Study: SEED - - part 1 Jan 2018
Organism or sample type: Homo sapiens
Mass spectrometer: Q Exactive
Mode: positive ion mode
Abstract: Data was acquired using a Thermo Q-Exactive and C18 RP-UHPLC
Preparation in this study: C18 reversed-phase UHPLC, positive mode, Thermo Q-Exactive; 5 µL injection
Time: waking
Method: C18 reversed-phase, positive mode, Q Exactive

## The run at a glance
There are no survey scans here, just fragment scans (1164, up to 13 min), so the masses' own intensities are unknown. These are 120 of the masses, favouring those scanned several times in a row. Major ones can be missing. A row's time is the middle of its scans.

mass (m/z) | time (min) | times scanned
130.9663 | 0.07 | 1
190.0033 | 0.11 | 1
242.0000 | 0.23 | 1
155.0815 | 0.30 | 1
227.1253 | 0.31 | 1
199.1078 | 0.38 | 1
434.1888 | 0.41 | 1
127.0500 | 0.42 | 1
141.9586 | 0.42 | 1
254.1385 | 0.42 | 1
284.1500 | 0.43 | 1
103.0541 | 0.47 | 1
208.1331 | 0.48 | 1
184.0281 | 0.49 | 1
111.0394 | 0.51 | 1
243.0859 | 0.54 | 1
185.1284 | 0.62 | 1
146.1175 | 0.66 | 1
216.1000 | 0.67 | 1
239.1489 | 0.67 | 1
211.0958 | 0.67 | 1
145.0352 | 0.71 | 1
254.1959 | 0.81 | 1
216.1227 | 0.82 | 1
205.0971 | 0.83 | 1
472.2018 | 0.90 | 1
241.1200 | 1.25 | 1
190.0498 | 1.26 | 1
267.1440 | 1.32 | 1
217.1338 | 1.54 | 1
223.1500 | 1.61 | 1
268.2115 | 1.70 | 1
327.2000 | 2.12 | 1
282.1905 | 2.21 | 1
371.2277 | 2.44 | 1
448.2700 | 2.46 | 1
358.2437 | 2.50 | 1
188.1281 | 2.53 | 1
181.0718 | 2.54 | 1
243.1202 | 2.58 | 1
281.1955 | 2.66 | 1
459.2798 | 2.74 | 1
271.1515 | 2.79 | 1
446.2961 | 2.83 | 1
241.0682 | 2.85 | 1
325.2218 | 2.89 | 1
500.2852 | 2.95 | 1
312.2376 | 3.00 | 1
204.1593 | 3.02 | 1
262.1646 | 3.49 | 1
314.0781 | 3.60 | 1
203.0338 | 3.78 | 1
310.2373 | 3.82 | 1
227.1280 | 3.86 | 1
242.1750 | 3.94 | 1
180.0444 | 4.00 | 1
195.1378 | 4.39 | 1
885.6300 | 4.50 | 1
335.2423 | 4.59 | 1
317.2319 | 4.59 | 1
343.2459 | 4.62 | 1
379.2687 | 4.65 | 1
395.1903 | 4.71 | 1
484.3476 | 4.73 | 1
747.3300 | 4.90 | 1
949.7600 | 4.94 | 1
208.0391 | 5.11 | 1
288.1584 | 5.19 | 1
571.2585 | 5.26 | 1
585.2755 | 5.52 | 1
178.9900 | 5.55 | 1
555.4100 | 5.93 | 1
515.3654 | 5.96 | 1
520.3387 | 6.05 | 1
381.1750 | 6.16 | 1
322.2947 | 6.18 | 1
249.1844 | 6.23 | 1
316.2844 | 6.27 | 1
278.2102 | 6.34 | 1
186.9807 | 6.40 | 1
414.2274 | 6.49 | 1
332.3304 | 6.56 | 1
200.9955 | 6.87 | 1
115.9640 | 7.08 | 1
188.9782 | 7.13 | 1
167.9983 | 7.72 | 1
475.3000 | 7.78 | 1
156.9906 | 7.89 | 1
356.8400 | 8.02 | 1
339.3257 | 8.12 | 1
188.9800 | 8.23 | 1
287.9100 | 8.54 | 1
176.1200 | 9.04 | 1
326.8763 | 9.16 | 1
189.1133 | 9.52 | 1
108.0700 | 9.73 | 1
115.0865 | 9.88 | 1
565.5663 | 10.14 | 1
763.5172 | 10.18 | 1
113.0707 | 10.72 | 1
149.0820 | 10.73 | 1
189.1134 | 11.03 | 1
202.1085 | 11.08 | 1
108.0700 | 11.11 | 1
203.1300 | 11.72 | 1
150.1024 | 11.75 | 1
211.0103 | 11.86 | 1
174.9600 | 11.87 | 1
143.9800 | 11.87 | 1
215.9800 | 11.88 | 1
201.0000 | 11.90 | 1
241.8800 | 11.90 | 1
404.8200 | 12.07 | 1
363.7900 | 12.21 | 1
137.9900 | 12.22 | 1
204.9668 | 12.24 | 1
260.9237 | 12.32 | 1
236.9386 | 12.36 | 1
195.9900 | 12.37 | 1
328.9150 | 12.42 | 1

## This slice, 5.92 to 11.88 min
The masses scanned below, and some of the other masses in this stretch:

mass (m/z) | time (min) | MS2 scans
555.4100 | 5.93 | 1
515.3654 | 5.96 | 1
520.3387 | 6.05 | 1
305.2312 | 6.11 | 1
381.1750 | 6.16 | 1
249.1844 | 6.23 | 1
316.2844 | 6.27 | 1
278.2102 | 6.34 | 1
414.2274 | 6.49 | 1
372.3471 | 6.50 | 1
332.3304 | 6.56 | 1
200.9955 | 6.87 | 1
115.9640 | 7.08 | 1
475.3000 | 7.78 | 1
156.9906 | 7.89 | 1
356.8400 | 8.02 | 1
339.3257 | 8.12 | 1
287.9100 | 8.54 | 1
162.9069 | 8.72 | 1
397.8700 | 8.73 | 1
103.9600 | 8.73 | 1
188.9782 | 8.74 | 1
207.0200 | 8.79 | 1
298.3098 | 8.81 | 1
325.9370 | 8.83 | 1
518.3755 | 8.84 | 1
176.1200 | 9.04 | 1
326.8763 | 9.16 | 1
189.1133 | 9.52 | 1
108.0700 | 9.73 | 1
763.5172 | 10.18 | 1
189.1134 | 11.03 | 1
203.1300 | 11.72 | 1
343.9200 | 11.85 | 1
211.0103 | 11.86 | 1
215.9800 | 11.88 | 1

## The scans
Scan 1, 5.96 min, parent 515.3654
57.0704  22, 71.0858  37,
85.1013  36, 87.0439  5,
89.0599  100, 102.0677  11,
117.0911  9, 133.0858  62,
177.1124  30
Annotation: Fragments with one fitting formula: 133.0858 C6H13O3+, 117.0911 C6H13O2+, 89.0599 C4H9O2+, 87.0439 C4H7O2+, 85.1013 C6H13+, 71.0858 C5H11+, 57.0704 C4H9+. No formula scored well. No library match.

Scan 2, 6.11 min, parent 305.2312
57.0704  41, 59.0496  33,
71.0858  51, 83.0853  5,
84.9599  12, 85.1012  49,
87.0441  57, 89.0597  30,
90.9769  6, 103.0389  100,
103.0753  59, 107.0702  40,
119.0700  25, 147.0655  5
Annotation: Ion formula probably C16H33O5+.
Candidates for C16H32O5 [M+H]+, with the chance of each:
- 2-[2-(2-decoxyethoxy)ethoxy]acetic acid, CCCCCCCCCCOCCOCCOCC(=O)O (in silico): 0.15
- other: 0.85
Fragment ions:
- 147.0655 = C6H11O4+
- 119.0700 = C5H11O3+
- 107.0702 = C4H11O3+
- 103.0753 = C5H11O2+
- 103.0389 = C4H7O3+
- 89.0597 = C4H9O2+
- 87.0441 = C4H7O2+
- 85.1012 = C6H13+
- 83.0853 = C6H11+
- 71.0858 = C5H11+
- 59.0496 = C3H7O+
- 57.0704 = C4H9+

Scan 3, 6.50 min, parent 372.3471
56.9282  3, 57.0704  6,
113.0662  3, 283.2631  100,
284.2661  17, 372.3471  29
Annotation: [M]+ of C22H46NO3; probably 2-hexadecanoyloxyethyl-(2-hydroxyethyl)-dimethylazanium, CCCCCCCCCCCCCCCC(=O)OCC[N+](C)(C)CCO or a near isomer.
Fragment ions:
- 372.3471 = precursor
- 283.2631 = C18H35O2+ loss of C4H11NO
- 57.0704 = C4H9+

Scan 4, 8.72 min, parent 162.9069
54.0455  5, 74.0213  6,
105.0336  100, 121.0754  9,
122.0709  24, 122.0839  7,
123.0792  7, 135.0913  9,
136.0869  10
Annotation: Likely inorganic or metal-containing ion. This scan alone may not settle the call.

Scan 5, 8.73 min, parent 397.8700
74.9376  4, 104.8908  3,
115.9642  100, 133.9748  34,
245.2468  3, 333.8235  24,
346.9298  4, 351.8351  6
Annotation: Likely inorganic or metal-containing ion.

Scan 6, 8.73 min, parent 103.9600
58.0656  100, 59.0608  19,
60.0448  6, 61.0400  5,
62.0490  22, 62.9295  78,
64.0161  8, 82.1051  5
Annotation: No formula scored well. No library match.

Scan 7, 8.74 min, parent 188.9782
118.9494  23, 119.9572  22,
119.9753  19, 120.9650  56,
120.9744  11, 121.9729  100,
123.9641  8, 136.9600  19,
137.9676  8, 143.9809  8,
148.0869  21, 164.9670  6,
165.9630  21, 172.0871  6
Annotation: Likely inorganic or metal-containing ion.

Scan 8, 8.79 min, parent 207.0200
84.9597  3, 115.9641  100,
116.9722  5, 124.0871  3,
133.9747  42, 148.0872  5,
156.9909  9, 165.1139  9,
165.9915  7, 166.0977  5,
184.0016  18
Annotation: No formula scored well. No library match.

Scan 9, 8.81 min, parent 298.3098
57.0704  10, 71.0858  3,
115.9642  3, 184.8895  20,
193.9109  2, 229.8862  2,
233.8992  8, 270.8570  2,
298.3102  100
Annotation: Ion formula C19H40NO+; adduct and structure open. This scan alone may not settle the call.

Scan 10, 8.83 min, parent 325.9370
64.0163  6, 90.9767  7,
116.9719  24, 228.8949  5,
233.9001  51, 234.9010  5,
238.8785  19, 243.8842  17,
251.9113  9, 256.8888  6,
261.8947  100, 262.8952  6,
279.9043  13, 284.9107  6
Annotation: Likely inorganic or metal-containing ion.

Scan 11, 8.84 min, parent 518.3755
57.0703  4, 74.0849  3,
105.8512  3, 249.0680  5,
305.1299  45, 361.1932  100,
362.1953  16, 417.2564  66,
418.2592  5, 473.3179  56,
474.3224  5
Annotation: Losses from the precursor: C2H7N to 473.3179. Candidate ion formulas, none certain: C31H53NO3P+, score 0.26. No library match.

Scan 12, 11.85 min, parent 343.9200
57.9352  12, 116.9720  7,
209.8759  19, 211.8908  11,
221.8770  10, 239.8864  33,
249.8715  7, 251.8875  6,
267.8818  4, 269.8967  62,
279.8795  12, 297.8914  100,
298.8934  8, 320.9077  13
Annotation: Likely inorganic or metal-containing ion.

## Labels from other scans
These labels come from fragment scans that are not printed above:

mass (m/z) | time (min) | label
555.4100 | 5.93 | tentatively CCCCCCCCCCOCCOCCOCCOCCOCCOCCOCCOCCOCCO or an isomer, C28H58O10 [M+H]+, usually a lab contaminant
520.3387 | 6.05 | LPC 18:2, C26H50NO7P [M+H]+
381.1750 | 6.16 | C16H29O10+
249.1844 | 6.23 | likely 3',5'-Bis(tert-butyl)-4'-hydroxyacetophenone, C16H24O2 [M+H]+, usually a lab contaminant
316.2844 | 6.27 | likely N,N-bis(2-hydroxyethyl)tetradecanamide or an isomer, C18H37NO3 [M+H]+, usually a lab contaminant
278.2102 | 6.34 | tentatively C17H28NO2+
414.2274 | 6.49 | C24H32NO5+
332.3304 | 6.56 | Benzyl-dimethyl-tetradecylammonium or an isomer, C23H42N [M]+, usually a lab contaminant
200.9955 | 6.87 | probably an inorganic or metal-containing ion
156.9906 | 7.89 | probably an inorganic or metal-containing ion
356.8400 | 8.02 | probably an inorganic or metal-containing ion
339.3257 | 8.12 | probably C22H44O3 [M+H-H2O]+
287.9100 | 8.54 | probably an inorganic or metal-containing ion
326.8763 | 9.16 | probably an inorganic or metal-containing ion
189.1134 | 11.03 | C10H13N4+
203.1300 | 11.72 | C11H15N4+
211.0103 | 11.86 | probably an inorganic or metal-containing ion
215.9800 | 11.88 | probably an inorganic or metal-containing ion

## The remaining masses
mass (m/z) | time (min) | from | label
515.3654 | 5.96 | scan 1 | unknown
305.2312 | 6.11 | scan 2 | tentatively C16H33O5+
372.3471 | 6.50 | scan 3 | likely 2-hexadecanoyloxyethyl-(2-hydroxyethyl)-dimethylazanium or an isomer, C22H46NO3 [M]+
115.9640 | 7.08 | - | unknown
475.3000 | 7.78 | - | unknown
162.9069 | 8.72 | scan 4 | probably an inorganic or metal-containing ion
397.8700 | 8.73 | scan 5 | probably an inorganic or metal-containing ion
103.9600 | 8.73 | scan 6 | unknown
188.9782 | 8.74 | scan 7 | probably an inorganic or metal-containing ion
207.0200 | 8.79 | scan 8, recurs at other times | unknown (perhaps background, or a peak's tail)
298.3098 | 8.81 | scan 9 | probably C19H40NO+
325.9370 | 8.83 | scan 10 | probably an inorganic or metal-containing ion
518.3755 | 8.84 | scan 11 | unknown
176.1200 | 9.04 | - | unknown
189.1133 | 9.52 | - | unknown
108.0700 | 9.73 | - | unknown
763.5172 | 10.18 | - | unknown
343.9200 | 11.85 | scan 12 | probably an inorganic or metal-containing ion